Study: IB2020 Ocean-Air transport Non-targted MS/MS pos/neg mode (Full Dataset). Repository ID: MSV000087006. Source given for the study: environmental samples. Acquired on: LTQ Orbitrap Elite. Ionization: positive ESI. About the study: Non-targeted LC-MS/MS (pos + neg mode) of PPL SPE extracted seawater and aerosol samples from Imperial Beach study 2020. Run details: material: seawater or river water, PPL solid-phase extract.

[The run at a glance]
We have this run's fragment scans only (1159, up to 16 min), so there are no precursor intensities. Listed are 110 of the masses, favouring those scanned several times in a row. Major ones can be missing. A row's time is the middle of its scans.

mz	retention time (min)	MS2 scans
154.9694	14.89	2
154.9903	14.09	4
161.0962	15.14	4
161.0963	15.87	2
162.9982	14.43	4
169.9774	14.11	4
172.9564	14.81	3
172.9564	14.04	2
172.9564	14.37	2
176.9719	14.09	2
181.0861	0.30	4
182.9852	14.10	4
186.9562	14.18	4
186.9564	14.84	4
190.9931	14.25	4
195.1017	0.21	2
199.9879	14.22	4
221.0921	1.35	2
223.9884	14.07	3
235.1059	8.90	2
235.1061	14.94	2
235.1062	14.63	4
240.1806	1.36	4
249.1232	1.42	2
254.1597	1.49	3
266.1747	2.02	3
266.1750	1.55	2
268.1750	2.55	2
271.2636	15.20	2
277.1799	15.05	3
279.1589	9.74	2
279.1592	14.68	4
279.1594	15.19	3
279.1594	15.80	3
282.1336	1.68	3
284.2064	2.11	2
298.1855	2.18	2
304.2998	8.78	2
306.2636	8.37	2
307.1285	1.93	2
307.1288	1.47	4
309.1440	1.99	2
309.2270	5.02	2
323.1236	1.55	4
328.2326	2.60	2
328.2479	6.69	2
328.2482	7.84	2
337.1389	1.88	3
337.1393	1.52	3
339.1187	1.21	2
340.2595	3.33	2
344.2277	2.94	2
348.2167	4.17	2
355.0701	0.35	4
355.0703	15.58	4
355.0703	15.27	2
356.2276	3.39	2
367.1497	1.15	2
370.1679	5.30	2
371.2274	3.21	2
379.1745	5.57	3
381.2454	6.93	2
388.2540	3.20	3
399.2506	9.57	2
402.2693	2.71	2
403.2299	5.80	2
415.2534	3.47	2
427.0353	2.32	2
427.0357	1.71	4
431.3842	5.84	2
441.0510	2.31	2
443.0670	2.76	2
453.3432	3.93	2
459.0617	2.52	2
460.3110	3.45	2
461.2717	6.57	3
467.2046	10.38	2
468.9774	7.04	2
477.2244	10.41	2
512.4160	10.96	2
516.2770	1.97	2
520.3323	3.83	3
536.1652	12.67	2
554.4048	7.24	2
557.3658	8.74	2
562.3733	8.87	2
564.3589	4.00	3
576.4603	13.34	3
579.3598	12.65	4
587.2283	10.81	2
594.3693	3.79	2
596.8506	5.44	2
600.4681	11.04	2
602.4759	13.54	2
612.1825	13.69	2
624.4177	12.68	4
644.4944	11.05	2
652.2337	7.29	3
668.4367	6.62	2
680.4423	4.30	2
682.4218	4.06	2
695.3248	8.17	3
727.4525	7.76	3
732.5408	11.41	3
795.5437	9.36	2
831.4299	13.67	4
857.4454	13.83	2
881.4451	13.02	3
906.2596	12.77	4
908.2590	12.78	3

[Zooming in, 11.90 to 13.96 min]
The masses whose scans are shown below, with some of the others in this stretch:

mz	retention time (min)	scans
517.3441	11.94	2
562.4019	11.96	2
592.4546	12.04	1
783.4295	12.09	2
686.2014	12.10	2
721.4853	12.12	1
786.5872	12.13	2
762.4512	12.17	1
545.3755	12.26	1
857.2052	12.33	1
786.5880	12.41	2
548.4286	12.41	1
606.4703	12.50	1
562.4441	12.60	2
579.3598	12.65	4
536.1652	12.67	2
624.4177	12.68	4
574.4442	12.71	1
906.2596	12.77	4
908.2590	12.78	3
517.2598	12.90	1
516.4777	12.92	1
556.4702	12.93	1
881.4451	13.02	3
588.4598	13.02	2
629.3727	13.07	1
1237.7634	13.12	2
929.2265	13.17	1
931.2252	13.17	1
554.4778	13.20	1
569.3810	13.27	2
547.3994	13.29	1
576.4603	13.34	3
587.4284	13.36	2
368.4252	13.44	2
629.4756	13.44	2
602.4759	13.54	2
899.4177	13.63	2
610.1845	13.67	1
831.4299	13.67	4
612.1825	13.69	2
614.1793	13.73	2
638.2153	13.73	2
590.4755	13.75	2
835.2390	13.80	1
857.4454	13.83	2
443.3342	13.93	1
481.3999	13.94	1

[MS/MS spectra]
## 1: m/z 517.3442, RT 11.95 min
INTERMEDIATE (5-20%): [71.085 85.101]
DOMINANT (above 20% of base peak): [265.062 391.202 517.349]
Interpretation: Ion formula probably C31H50O4P+. (p = 0.88). Likely class: Organic phosphoric acids and derivatives.
Peak formulas, by exact mass: m/z 391.202 C22H32O4P+; m/z 265.062 C13H14O4P+; m/z 85.101 C6H13+; m/z 71.085 C5H11+

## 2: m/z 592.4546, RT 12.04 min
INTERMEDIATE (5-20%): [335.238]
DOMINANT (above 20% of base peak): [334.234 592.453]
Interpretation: Likely formula C33H63NO6 ([M+Na]+, ion C33H63NNaO6+). (p = 0.90). Likely class: Carboxylic acids and derivatives.
Structure candidates for C33H63NO6 [M+Na]+, most likely first: CC(C)CCCCCCCCCCC(CC(=O)NCC(=O)O)OC(=O)CC(O)CCCCCCCCCC(C)C (in silico), p=12%; COC(=O)CNC(=O)CC(CCCCCCCCCC(C)C)OC(=O)CC(O)CCCCCCCCCC(C)C (in silico), p=5%; not listed, p=83%
Peak formulas, by exact mass: m/z 592.453 C33H63NNaO6+ precursor; m/z 334.234 C18H33NNaO3+

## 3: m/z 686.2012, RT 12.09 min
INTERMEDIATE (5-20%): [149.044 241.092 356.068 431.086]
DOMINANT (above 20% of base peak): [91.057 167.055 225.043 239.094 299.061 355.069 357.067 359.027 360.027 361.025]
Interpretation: By mass alone: 149.044 C5H9O5+.

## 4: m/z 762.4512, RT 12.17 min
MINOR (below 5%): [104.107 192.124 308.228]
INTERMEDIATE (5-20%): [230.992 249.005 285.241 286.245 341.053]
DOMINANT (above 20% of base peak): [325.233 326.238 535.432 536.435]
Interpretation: Ion formula probably C37H70NaO12S+. What was isolated is the M+1 isotope of that ion. (p = 0.71)

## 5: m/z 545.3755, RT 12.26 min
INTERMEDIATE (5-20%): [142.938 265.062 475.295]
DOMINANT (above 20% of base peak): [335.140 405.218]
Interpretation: Likely formula C33H53O4P ([M+H]+, ion C33H54O4P+). (p = 0.85).
Structure candidates for C33H53O4P [M+H]+, most likely first: CCC(C)(C)c1ccc(OP(=O)(OC)Oc2ccc(C(C)(C)CC)cc2C(C)(C)CC)c(C(C)(C)CC)c1 (in silico), p=17%; not listed, p=83%
Peak formulas, by exact mass: m/z 475.295 C28H44O4P+; m/z 405.218 C23H34O4P+; m/z 335.140 C18H24O4P+; m/z 265.062 C13H14O4P+

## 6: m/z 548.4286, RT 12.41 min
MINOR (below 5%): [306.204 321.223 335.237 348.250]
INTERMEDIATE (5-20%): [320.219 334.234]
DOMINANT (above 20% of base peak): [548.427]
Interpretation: Likely formula C31H59NO5 ([M+Na]+, ion C31H59NNaO5+). (p = 0.86). Likely class: Carboxylic acids and derivatives.
Structure candidates for C31H59NO5 [M+Na]+, most likely first: 2-(8-tridecanoyloxyhexadecanoylamino)acetic acid, CCCCCCCCCCCCC(=O)OC(CCCCCCCC)CCCCCCC(=O)NCC(=O)O, p=8%; 2-(8-tetradecanoyloxypentadecanoylamino)acetic acid, CCCCCCCCCCCCCC(=O)OC(CCCCCCC)CCCCCCC(=O)NCC(=O)O, p=4%; CCCCCCCCCCCCCC(CC(=O)NCC(=O)O)OC(=O)CCCCCCCCCCCC (in silico), p=4%; not listed, p=84%
Peak formulas, by exact mass: m/z 548.427 C31H59NNaO5+ precursor; m/z 348.250 C19H35NNaO3+; m/z 334.234 C18H33NNaO3+; m/z 320.219 C17H31NNaO3+

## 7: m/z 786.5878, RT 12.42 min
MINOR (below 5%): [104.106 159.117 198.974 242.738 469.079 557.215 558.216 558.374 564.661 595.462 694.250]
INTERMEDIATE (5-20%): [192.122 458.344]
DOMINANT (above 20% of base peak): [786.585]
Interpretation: The ion is C47H80NO8+. A better scan would help confirm this.

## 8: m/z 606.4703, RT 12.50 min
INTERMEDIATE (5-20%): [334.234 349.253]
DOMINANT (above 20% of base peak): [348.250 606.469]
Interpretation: Ion formula probably C34H65NNaO6+. (p = 0.66).
Peak formulas, by exact mass: m/z 606.469 C34H65NNaO6+ precursor; m/z 348.250 C19H35NNaO3+; m/z 334.234 C18H33NNaO3+

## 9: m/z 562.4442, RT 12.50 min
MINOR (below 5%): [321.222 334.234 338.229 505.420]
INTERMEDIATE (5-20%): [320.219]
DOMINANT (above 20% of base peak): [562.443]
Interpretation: Likely formula C32H61NO5 ([M+Na]+, ion C32H61NNaO5+). (p = 0.99).
Peak formulas, by exact mass: m/z 562.443 C32H61NNaO5+ precursor; m/z 505.420 C30H58NaO4+; m/z 338.229 C17H33NNaO4+; m/z 334.234 C18H33NNaO3+; m/z 320.219 C17H31NNaO3+

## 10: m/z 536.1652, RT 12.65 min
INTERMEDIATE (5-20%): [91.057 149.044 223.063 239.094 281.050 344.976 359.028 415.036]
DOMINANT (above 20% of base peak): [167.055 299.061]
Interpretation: Likely siloxane background ion. (p = 0.95)

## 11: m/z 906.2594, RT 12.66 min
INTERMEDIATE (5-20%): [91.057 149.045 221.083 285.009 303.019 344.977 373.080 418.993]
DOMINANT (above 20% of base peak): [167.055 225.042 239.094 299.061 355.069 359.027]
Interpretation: Likely siloxane background ion. (p = 0.95)

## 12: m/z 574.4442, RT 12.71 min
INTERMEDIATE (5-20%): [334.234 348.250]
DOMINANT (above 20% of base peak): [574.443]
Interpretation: Likely formula C33H61NO5 ([M+Na]+, ion C33H61NNaO5+). A better scan would help confirm this. (p = 0.92).
Structure candidates for C33H61NO5 [M+Na]+, most likely first: CC(C)CCCCCCCC=CCCC(=O)OC(CCCCCCCCCCC(C)C)CC(=O)NCC(=O)O, p=21%; 2-[8-[(Z)-pentadec-9-enoyl]oxyhexadecanoylamino]acetic acid, CCCCCC=CCCCCCCCC(=O)OC(CCCCCCCC)CCCCCCC(=O)NCC(=O)O, p=12%; not listed, p=67%
Peak formulas, by exact mass: m/z 574.443 C33H61NNaO5+ precursor; m/z 348.250 C19H35NNaO3+; m/z 334.234 C18H33NNaO3+

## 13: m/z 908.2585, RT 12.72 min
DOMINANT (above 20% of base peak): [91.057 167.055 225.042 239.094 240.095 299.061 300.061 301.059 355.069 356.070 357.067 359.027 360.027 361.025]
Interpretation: Likely siloxane background ion. (p = 0.95)

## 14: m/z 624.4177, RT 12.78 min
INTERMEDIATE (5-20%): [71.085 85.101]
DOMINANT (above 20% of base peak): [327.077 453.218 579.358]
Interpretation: Candidate ion formulas, none certain: C38H59NO4P+, score 0.10. Neutral losses: C2H7N to 579.358. By mass alone: 85.101 C6H13+, 71.085 C5H11+.

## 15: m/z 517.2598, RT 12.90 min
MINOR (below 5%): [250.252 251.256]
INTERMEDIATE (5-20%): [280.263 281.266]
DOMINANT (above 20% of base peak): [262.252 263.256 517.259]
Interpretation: Ion formula probably C33H33N4O2+.

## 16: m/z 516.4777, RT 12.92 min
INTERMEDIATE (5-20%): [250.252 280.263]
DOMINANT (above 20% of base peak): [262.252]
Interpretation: Tentatively the lipid Cer 34:3;O2 (C34H63NO3, [M+H-H2O]+). (p = 0.58).
Peak formulas, by exact mass: m/z 280.263 C18H34NO+; m/z 262.252 C18H32N+; m/z 250.252 C17H32N+

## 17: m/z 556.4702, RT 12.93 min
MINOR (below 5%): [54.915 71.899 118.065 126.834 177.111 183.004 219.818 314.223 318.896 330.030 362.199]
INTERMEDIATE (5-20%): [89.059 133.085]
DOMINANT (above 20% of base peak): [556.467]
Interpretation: By mass alone: 133.085 C6H13O3+, 89.059 C4H9O2+.

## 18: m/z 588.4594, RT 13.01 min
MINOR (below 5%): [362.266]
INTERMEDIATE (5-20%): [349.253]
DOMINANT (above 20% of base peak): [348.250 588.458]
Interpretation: Likely formula C34H63NO5 ([M+Na]+, ion C34H63NNaO5+). (p = 0.98).
Peak formulas, by exact mass: m/z 588.458 C34H63NNaO5+ precursor; m/z 362.266 C20H37NNaO3+; m/z 348.250 C19H35NNaO3+

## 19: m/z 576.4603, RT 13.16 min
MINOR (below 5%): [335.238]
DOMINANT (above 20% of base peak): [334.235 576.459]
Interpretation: Likely formula C33H63NO5 ([M+Na]+, ion C33H63NNaO5+). (p = 1.00).
Structure candidates for C33H63NO5 [M+Na]+, most likely first: Topostin B-553, CCCCCCCCCCCCCC(CC(=O)NCC(=O)O)OC(=O)CCCCCCCCCCCC(C)C, p=29%; NAGly 15:0/16:0, CCCCCCCCCCCCCCC(=O)OC(CCCCCCCC)CCCCCCC(=O)NCC(=O)O, p=26%; CC(C)CCCCCCCCCCCC(=O)OC(CCCCCCCCCCC(C)C)CC(=O)NCC(=O)O, p=8%; CC(C)CCCCCCCCCCCC(CC(=O)NCC(=O)O)OC(=O)CCCCCCCCCCC(C)C, p=5%; not listed, p=32%
Peak formulas, by exact mass: m/z 576.459 C33H63NNaO5+ precursor; m/z 334.235 C18H33NNaO3+

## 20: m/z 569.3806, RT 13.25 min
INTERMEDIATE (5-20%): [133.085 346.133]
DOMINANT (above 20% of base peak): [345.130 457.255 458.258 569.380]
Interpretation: Likely formula C33H54O6 ([M+Na]+, ion C33H54NaO6+). (p = 0.98). Likely class: Benzene and substituted derivatives.
Structure candidates for C33H54O6 [M+Na]+, most likely first: Tris(2-ethylhexyl)trimellitate, CCCCC(CC)COC(=O)c1ccc(C(=O)OCC(CC)CCCC)c(C(=O)OCC(CC)CCCC)c1, p=19%; trioctyl benzene-1,2,4-tricarboxylate, CCCCCCCCOC(=O)c1ccc(C(=O)OCCCCCCCC)c(C(=O)OCCCCCCCC)c1, p=17%; trioctan-2-yl benzene-1,2,4-tricarboxylate, CCCCCCC(C)OC(=O)c1ccc(C(=O)OC(C)CCCCCC)c(C(=O)OC(C)CCCCCC)c1, p=8%; tris(6-methylheptyl) benzene-1,2,4-tricarboxylate, CC(C)CCCCCOC(=O)c1ccc(C(=O)OCCCCCC(C)C)c(C(=O)OCCCCCC(C)C)c1, p=7%; not listed, p=49%
Peak formulas, by exact mass: m/z 569.380 C33H54NaO6+ precursor; m/z 457.255 C25H38NaO6+; m/z 345.130 C17H22NaO6+

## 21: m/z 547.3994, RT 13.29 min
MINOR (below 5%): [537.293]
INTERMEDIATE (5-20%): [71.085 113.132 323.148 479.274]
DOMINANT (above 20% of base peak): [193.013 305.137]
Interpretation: Elutes with scan 20, and together they fit one molecule, C33H54O6, as [M+Na]+ there and [M+H]+ here. That would make the ion C33H55O6+.
Peak formulas, by exact mass: m/z 323.148 C17H23O6+; m/z 305.137 C17H21O5+; m/z 193.013 C9H5O5+; m/z 113.132 C8H17+; m/z 71.085 C5H11+

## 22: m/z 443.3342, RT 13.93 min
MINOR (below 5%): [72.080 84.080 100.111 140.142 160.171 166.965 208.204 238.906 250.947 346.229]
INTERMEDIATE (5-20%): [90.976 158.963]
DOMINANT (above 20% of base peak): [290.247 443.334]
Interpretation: By mass alone: 140.142 C9H18N+, 100.111 C6H14N+, 84.080 C5H10N+, 72.080 C4H10N+.

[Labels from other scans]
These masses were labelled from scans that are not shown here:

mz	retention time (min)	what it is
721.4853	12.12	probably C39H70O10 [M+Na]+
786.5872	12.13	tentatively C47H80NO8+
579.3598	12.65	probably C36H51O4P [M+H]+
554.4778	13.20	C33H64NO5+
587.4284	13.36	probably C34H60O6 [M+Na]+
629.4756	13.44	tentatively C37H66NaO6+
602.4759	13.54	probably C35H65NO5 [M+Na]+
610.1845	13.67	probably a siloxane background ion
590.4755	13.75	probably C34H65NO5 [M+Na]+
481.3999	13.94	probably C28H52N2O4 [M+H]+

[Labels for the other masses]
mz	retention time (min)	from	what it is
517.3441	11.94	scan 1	tentatively C31H50O4P+
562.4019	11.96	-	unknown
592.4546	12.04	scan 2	probably C33H63NO6 [M+Na]+
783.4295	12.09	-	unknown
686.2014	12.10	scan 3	unknown
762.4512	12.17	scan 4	perhaps an isotope peak of C37H70NaO12S+
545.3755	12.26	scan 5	probably C33H53O4P [M+H]+
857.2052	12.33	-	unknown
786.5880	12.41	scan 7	probably C47H80NO8+
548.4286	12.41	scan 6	probably C31H59NO5 [M+Na]+
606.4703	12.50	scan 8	tentatively C34H65NNaO6+
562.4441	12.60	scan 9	probably C32H61NO5 [M+Na]+
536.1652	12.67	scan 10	probably a siloxane background ion
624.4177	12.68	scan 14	unknown
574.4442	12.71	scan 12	probably C33H61NO5 [M+Na]+
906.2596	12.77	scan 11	probably a siloxane background ion
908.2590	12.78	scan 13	probably a siloxane background ion
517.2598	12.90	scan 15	tentatively C33H33N4O2+
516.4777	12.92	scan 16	tentatively Cer 34:3;O2, C34H63NO3 [M+H-H2O]+
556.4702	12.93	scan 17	unknown
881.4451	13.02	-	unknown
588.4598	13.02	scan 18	probably C34H63NO5 [M+Na]+
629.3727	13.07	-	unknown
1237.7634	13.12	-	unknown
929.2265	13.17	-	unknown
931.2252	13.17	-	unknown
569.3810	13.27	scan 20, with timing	probably [M+Na]+ of the molecule that gives 547.3994 (C33H54O6)
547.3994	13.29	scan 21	probably C33H54O6 [M+H]+
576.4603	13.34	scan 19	probably C33H63NO5 [M+Na]+
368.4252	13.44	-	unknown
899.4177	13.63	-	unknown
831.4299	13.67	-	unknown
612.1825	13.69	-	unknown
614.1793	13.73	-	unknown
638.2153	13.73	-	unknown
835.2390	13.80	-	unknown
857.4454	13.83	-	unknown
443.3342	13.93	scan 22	unknown

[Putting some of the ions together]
- At 13.29 min, 2 masses probably come from one molecule, C33H54O6: 547.3994 [M+H]+ and 569.3810 [M+Na]+.